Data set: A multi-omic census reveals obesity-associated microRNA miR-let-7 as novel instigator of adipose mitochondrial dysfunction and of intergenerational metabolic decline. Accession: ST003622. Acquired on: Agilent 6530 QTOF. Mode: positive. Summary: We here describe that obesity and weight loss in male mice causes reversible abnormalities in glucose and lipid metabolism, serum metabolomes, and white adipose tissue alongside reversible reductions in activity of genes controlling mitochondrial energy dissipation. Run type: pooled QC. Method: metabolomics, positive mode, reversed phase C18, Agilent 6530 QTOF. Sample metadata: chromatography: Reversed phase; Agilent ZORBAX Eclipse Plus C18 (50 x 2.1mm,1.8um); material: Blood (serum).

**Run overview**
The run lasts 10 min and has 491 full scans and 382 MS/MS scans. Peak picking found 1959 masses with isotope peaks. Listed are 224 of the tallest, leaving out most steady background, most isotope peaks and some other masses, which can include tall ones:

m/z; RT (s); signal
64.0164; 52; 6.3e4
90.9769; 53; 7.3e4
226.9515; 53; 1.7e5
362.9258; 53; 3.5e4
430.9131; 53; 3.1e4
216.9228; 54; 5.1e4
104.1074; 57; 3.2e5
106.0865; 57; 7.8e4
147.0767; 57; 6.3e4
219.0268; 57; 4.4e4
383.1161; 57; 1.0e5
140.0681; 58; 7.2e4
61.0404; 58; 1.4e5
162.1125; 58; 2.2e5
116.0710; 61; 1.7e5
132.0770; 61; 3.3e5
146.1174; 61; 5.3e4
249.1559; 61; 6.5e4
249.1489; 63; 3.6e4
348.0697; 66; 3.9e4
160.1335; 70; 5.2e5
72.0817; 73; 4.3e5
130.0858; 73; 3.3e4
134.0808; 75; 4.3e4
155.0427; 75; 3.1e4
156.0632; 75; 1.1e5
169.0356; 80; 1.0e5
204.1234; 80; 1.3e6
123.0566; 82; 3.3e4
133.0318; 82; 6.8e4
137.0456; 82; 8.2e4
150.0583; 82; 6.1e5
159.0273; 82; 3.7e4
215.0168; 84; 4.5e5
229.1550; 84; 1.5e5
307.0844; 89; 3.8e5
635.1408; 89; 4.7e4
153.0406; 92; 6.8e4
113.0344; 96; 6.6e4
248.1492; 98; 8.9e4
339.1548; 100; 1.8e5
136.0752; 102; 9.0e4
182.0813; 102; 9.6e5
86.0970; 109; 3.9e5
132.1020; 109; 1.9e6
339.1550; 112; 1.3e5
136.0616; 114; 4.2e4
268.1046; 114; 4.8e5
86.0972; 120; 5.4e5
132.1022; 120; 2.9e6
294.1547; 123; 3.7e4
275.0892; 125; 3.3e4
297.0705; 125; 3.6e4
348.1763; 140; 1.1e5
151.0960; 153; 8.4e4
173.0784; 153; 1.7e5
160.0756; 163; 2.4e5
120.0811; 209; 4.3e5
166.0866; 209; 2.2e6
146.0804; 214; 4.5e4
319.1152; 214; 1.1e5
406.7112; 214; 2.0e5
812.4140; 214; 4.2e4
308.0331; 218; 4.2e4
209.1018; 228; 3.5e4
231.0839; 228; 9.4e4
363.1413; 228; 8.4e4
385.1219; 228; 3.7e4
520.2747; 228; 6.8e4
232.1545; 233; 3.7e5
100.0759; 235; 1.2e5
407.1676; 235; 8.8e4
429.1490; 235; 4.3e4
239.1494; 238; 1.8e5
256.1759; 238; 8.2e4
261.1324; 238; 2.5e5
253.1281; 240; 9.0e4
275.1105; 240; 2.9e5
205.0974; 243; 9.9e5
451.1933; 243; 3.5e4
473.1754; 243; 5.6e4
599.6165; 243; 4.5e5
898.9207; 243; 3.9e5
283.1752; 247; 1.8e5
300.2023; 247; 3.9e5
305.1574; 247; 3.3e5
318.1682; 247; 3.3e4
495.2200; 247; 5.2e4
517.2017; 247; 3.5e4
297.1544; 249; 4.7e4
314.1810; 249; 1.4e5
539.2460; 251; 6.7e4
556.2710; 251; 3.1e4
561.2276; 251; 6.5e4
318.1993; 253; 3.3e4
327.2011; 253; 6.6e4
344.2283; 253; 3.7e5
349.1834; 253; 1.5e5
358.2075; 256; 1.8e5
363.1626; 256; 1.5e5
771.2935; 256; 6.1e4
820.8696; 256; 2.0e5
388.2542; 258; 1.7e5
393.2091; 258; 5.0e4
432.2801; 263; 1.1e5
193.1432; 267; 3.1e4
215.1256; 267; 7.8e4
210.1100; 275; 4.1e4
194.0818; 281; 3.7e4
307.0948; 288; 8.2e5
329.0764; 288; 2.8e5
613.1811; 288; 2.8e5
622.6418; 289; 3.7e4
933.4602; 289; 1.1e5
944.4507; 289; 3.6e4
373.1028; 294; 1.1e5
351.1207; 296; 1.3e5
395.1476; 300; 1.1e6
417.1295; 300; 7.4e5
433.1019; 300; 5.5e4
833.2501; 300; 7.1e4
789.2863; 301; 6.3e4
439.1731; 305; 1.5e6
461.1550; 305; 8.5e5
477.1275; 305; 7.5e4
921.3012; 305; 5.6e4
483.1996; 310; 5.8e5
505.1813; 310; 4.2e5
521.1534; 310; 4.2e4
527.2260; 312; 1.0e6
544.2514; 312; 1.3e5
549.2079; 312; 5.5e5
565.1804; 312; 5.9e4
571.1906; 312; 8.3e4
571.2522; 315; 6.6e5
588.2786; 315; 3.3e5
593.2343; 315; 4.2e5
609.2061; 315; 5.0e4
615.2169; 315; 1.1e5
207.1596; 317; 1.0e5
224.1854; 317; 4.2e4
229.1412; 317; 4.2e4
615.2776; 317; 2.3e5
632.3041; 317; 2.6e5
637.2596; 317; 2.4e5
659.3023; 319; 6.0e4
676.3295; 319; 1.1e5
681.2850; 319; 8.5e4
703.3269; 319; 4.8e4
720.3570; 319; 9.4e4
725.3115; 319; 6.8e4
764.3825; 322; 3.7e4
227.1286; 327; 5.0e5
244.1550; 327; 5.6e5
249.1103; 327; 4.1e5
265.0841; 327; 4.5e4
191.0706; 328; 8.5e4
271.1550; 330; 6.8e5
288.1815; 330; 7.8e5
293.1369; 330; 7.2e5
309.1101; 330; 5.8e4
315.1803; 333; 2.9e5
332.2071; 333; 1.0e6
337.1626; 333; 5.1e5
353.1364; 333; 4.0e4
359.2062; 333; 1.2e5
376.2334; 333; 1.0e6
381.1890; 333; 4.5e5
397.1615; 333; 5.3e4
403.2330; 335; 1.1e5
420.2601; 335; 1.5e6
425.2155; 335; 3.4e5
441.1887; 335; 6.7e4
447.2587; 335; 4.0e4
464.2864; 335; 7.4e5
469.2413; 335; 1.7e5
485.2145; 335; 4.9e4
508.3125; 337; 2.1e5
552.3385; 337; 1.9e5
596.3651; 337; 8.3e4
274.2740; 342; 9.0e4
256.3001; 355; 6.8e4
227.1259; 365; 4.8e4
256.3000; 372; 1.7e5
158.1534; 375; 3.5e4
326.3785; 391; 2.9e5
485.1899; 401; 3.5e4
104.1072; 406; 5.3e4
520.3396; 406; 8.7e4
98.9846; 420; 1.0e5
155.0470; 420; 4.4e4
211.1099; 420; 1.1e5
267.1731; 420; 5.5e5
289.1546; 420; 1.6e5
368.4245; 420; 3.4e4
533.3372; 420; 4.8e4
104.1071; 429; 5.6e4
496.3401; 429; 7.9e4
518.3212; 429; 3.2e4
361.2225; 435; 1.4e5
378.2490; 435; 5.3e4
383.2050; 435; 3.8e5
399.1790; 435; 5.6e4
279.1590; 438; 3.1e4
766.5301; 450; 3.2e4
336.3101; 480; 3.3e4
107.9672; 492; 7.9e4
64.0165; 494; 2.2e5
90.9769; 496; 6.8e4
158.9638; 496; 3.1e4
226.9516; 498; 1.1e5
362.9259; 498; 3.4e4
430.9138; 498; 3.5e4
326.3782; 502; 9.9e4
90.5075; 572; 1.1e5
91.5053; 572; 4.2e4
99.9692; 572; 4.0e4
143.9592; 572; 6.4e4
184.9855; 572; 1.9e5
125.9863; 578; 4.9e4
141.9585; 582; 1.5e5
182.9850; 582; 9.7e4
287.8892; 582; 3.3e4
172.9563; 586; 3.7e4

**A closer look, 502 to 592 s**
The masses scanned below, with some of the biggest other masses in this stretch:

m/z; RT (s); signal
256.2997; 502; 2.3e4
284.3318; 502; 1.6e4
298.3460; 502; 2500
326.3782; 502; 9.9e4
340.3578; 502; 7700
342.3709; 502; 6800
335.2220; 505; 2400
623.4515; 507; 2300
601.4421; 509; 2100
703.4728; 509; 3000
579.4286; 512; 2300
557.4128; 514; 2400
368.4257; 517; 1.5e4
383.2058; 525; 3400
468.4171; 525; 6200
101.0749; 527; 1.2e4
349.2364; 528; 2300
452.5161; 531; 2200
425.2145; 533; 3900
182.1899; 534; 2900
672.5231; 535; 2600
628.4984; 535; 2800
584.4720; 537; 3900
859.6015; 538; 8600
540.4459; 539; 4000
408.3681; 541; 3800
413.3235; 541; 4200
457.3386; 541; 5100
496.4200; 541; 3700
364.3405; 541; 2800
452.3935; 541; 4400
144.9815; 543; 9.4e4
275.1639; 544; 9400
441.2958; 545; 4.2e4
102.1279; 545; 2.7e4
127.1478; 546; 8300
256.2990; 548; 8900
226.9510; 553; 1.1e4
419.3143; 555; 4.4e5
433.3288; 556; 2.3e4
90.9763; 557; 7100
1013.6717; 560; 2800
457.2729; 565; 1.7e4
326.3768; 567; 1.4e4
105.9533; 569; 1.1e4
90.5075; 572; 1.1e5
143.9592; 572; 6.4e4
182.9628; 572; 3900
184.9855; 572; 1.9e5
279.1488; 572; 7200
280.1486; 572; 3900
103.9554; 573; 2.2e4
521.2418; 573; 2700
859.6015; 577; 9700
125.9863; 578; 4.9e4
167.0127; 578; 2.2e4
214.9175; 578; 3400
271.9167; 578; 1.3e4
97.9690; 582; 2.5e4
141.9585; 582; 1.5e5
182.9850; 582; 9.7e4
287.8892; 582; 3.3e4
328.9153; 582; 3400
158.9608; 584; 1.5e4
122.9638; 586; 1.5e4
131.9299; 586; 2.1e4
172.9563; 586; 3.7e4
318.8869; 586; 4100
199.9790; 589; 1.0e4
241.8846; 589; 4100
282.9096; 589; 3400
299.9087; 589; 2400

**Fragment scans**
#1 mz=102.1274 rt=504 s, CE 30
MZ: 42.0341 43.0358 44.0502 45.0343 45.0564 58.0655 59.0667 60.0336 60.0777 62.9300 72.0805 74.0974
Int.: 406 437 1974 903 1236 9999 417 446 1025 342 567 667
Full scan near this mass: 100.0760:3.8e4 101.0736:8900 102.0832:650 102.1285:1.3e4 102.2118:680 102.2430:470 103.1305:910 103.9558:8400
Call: Ion formula probably C6H16N+. The call may need more than this one scan. Estimated probability 0.84.
Structure candidates for C6H15N [M+H]+, most likely first: hexylamine, CCCCCCN, p=11%; Dipropylamine, CCCNCCC, p=3%; not listed, p=86%
Fragment ions: 44.0502 C2H6N+; 58.0655 C3H8N+; 72.0805 C4H10N+; 74.0974 C4H12N+

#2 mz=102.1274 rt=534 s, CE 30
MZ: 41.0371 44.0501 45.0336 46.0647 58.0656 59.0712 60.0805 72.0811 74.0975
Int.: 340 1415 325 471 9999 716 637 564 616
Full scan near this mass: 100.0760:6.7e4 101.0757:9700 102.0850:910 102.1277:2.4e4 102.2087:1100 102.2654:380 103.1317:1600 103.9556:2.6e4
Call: C6H16N+; most likely C6H15N as [M+H]+. No structure assigned. Estimated probability 0.93.
Structure candidates for C6H15N [M+H]+, most likely first: Triethylamine, CCN(CC)CC, p=38%; not listed, p=62%
Fragment ions: 44.0501 C2H6N+; 46.0647 C2H8N+; 58.0656 C3H8N+; 60.0805 C3H10N+; 72.0811 C4H10N+; 74.0975 C4H12N+

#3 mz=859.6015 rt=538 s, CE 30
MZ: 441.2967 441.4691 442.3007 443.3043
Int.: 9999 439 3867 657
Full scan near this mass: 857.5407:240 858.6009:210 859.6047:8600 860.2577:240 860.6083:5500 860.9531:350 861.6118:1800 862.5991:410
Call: Ion formula probably C52H84NaO8+. This ion alone may not settle the call. Estimated probability 0.57.
Fragment ions: 441.2967 C26H42NaO4+; 441.4691 C29H61O2+

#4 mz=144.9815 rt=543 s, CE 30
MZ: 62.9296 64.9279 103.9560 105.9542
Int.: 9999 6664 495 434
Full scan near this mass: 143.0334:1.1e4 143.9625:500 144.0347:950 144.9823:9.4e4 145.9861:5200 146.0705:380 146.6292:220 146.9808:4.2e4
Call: Likely inorganic or metal-containing ion. Estimated probability 0.80.

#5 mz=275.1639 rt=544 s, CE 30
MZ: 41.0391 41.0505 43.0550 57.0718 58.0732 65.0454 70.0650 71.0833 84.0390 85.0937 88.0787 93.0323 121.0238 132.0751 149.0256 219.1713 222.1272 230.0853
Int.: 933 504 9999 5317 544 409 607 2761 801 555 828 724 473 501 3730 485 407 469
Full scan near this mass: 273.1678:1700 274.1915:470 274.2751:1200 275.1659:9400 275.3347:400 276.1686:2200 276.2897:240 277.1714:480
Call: Ion formula probably C17H23O3+. This ion alone may not settle the call. Much of the strong signal is not assigned to this ion.

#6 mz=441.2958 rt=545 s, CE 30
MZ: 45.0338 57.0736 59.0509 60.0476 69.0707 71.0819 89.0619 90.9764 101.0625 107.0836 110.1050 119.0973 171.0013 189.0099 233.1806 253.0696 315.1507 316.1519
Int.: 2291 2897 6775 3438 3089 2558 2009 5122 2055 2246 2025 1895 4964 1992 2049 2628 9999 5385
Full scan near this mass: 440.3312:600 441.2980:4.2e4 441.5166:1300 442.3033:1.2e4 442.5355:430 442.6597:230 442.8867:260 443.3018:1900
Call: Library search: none. No formula scored well. Low-mass fragments fit 69.0707 C5H9+, 45.0338 C2H5O+.

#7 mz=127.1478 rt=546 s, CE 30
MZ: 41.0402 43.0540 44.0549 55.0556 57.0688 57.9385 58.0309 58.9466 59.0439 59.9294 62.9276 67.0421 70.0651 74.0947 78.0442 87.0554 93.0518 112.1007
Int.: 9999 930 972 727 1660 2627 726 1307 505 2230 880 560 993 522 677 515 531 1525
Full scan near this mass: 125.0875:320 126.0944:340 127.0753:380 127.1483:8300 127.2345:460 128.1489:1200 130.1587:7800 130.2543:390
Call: Ion formula C9H19+; adduct and structure open. Much of the strong signal is not assigned to this ion.

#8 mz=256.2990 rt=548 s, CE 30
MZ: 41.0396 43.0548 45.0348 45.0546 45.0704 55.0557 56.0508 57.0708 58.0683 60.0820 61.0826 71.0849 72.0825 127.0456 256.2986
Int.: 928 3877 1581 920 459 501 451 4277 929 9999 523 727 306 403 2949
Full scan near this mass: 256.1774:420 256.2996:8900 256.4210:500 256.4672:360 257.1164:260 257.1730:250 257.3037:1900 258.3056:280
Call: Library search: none. No formula scored well. Low-mass fragments fit 71.0849 C5H11+, 57.0708 C4H9+, 43.0548 C3H7+.

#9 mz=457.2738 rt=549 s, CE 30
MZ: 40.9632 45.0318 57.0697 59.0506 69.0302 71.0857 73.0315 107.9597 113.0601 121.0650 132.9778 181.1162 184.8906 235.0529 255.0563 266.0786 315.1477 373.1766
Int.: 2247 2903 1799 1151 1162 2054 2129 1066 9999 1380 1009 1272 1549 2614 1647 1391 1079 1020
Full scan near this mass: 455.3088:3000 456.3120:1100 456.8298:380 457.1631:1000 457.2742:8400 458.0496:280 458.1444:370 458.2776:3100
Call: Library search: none. No formula scored well. Low-mass fragments fit 121.0650 C8H9O+, 113.0601 C6H9O2+, 71.0857 C5H11+, 57.0697 C4H9+.

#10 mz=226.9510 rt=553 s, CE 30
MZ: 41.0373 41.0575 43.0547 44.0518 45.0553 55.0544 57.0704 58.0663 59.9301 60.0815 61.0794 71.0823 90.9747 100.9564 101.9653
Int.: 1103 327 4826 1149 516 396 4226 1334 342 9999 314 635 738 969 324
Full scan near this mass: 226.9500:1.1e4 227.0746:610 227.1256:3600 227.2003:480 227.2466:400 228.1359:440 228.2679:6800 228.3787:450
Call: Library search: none. No formula scored well.

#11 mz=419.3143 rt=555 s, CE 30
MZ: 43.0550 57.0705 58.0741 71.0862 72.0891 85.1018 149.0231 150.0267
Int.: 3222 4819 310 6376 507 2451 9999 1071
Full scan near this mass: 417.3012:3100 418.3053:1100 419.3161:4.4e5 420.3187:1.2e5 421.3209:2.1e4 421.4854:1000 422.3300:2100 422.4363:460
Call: C26H43O4+; most likely C26H42O4 as [M+H]+. No structure assigned. Estimated probability 1.00. Class: Benzene and substituted derivatives.
Fragment ions: 43.0550 C3H7+; 57.0705 C4H9+; 71.0862 C5H11+; 85.1018 C6H13+; 149.0231 C8H5O3+

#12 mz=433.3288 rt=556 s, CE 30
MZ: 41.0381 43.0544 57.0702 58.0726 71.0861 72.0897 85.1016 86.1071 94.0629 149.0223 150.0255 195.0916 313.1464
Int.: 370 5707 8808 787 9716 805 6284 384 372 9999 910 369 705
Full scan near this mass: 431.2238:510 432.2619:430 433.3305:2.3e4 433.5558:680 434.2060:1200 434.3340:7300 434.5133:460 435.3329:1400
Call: Ion formula probably C27H45O4+. The call may need more than this one scan. Estimated probability 0.65.
Fragment ions: 43.0544 C3H7+; 57.0702 C4H9+; 71.0861 C5H11+; 85.1016 C6H13+

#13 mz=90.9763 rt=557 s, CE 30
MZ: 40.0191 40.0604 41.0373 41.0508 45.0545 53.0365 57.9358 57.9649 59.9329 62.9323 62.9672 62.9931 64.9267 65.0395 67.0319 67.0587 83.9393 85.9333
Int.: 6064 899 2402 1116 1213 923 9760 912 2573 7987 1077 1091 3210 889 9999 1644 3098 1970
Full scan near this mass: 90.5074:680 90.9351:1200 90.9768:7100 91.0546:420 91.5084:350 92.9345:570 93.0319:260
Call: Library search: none. No formula scored well.

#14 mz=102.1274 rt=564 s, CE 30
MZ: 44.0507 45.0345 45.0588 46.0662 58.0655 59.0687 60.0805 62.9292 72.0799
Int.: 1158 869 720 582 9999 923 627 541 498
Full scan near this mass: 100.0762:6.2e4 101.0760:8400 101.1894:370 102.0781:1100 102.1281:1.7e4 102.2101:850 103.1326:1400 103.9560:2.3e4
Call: [M+H]+ of C6H15N; best candidate, uncertain: Triethylamine, CCN(CC)CC. The call may need more than this one scan. Estimated probability 0.56.
Structure candidates for C6H15N [M+H]+, most likely first: Triethylamine, CCN(CC)CC, p=56%; not listed, p=44%
Fragment ions: 58.0655 C3H8N+; 60.0805 C3H10N+; 72.0799 C4H10N+

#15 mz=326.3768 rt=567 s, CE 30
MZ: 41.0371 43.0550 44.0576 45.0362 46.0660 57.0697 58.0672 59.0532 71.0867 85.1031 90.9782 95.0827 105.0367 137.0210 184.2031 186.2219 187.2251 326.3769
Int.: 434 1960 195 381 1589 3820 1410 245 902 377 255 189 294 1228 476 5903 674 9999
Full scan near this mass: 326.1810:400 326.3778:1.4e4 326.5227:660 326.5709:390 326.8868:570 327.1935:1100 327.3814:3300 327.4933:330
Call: [M]+ of C22H48N; a weak lead is Didecyl-dimethylammonium, CCCCCCCCCC[N+](C)(C)CCCCCCCCCC or something close to it. The call may need more than this one scan. Estimated probability 0.66.
Fragment ions: 43.0550 C3H7+; 46.0660 C2H8N+; 57.0697 C4H9+; 186.2219 C12H28N+; 326.3769 C22H48N+ (precursor)

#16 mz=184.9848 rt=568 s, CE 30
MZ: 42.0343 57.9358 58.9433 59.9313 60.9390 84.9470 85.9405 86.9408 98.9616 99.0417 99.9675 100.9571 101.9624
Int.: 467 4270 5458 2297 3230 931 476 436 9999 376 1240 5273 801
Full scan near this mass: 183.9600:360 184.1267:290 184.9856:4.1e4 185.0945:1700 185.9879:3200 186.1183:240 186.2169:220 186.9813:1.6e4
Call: Likely inorganic or metal-containing ion. Estimated probability 0.80.

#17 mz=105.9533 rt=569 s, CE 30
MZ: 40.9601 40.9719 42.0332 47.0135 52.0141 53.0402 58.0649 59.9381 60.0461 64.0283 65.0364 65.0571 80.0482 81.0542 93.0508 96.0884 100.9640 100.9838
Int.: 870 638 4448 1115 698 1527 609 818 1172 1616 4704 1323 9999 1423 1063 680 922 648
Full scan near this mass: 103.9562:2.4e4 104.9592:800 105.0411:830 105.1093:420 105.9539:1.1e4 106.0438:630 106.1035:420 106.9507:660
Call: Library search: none. No formula scored well.

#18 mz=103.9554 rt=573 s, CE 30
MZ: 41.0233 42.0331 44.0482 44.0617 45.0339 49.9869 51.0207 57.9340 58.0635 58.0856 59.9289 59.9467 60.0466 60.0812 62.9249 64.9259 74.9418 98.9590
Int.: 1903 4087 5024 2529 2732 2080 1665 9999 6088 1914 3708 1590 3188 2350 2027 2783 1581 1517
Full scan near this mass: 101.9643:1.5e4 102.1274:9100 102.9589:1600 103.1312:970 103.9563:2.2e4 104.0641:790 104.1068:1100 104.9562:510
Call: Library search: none. No formula scored well.

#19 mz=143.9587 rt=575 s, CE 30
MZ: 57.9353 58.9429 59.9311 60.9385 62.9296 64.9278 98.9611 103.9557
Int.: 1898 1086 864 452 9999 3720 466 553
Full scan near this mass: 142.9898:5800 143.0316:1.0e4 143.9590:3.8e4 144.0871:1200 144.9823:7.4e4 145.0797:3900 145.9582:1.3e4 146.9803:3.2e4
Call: Likely inorganic or metal-containing ion. Estimated probability 0.80.

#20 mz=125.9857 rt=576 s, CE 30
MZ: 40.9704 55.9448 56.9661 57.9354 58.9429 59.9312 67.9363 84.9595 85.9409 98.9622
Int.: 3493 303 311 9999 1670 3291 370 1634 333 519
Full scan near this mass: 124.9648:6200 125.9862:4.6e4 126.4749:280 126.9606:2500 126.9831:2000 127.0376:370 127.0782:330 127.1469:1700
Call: Likely inorganic or metal-containing ion. Estimated probability 0.80.

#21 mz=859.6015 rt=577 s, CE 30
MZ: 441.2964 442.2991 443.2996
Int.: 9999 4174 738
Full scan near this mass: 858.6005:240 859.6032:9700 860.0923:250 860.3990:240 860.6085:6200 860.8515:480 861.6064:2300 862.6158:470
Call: Ion formula C52H84NaO8+; adduct and structure open. Estimated probability 0.99.
Fragment ions: 441.2964 C26H42NaO4+

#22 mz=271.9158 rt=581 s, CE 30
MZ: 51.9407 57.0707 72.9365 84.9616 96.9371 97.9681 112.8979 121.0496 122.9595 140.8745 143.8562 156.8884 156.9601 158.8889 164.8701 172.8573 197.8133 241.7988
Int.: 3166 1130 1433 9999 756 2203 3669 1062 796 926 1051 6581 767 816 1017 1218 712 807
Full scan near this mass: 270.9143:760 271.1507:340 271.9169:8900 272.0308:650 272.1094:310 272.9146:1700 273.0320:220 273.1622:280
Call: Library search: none. No formula scored well. Low-mass fragments fit 57.0707 C4H9+.

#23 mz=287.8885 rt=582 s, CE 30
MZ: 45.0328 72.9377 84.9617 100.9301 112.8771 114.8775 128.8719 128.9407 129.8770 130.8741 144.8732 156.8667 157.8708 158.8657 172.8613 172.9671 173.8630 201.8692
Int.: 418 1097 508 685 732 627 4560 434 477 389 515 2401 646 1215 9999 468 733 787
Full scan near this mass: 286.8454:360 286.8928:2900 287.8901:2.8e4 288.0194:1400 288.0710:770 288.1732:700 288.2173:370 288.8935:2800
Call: Likely inorganic or metal-containing ion. Estimated probability 0.80.

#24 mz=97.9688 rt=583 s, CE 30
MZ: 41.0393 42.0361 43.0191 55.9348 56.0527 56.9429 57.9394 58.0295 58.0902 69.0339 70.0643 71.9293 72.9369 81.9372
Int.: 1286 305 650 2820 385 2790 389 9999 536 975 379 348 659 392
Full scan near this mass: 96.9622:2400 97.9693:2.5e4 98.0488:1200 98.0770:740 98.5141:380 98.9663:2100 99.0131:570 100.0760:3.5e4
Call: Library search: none. No formula scored well.

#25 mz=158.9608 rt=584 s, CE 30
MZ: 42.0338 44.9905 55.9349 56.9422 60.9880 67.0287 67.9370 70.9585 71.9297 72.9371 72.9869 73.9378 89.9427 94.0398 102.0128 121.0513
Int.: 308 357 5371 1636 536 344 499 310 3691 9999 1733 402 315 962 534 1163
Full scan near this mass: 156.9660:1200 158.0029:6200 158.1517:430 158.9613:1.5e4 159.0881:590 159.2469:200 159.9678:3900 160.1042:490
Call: Likely inorganic or metal-containing ion. Estimated probability 0.80.

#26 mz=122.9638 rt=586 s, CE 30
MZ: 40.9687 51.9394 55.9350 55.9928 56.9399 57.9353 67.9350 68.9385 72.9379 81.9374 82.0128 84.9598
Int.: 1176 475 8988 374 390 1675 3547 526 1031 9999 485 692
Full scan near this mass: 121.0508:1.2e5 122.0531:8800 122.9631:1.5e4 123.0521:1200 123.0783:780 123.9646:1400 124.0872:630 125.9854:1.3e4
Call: Likely inorganic or metal-containing ion. Estimated probability 0.80.

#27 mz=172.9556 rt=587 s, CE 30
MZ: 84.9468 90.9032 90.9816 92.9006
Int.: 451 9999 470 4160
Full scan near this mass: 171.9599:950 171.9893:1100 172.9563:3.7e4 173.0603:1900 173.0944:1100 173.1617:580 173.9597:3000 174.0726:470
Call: Likely inorganic or metal-containing ion. Estimated probability 0.80.

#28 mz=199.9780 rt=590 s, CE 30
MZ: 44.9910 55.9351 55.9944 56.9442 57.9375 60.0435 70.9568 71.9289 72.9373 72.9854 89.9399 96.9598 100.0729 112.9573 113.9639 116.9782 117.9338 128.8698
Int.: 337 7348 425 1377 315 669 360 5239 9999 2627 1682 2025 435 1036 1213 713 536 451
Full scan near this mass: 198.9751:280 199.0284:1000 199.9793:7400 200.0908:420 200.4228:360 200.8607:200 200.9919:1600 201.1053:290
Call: Likely inorganic or metal-containing ion. Estimated probability 0.80.

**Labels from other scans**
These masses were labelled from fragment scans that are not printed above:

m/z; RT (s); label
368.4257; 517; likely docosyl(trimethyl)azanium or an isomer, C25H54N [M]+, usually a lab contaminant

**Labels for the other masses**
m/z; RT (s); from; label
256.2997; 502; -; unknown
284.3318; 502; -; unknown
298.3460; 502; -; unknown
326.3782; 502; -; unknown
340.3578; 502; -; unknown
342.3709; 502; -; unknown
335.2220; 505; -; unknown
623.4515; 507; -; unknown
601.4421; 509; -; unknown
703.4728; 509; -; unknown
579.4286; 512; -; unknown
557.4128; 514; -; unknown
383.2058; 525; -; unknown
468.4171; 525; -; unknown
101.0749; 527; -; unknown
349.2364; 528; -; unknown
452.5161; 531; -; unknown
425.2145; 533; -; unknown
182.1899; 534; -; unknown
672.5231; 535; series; likely an ethoxylated polymer, one of a series 44.026 Da apart in neutral mass
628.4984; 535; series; likely an ethoxylated polymer, one of a series 44.026 Da apart in neutral mass
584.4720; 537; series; likely an ethoxylated polymer, one of a series 44.026 Da apart in neutral mass
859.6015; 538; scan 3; tentatively C52H84NaO8+
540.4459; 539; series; likely an ethoxylated polymer, one of a series 44.026 Da apart in neutral mass
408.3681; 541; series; likely an ethoxylated polymer, one of a series 44.026 Da apart in neutral mass
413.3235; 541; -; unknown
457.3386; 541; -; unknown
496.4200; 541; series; likely an ethoxylated polymer, one of a series 44.026 Da apart in neutral mass
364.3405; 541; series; likely an ethoxylated polymer, one of a series 44.026 Da apart in neutral mass
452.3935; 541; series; likely an ethoxylated polymer, one of a series 44.026 Da apart in neutral mass
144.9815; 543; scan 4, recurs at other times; probably an inorganic or metal-containing ion (perhaps background, or a peak's tail)
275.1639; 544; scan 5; tentatively C17H23O3+ (the spectrum may be mixed)
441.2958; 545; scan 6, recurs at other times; unknown (perhaps background, or a peak's tail)
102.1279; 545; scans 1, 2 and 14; tentatively Triethylamine, C6H15N [M+H]+, usually a lab contaminant
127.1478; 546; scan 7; probably C9H19+ (the spectrum may be mixed)
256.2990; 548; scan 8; unknown
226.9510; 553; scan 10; unknown
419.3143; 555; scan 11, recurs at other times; probably C26H42O4 [M+H]+ (perhaps background, or a peak's tail)
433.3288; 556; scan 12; tentatively C27H45O4+
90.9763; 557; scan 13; unknown
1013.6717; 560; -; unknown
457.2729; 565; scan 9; unknown
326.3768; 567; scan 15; tentatively Didecyl-dimethylammonium or an isomer, C22H48N [M]+, usually a lab contaminant
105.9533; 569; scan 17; unknown
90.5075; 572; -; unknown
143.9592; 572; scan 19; probably an inorganic or metal-containing ion
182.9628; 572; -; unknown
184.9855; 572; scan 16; probably an inorganic or metal-containing ion
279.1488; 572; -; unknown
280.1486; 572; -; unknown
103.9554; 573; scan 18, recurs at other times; unknown (perhaps background, or a peak's tail)
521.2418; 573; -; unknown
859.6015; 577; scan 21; C52H84NaO8+
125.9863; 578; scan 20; probably an inorganic or metal-containing ion
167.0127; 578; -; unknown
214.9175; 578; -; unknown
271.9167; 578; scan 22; unknown
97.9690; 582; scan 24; unknown
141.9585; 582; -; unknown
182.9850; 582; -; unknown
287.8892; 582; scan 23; probably an inorganic or metal-containing ion
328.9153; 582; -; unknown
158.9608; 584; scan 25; probably an inorganic or metal-containing ion
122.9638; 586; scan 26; probably an inorganic or metal-containing ion
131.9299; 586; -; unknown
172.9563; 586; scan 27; probably an inorganic or metal-containing ion
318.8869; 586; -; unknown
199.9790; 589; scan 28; probably an inorganic or metal-containing ion
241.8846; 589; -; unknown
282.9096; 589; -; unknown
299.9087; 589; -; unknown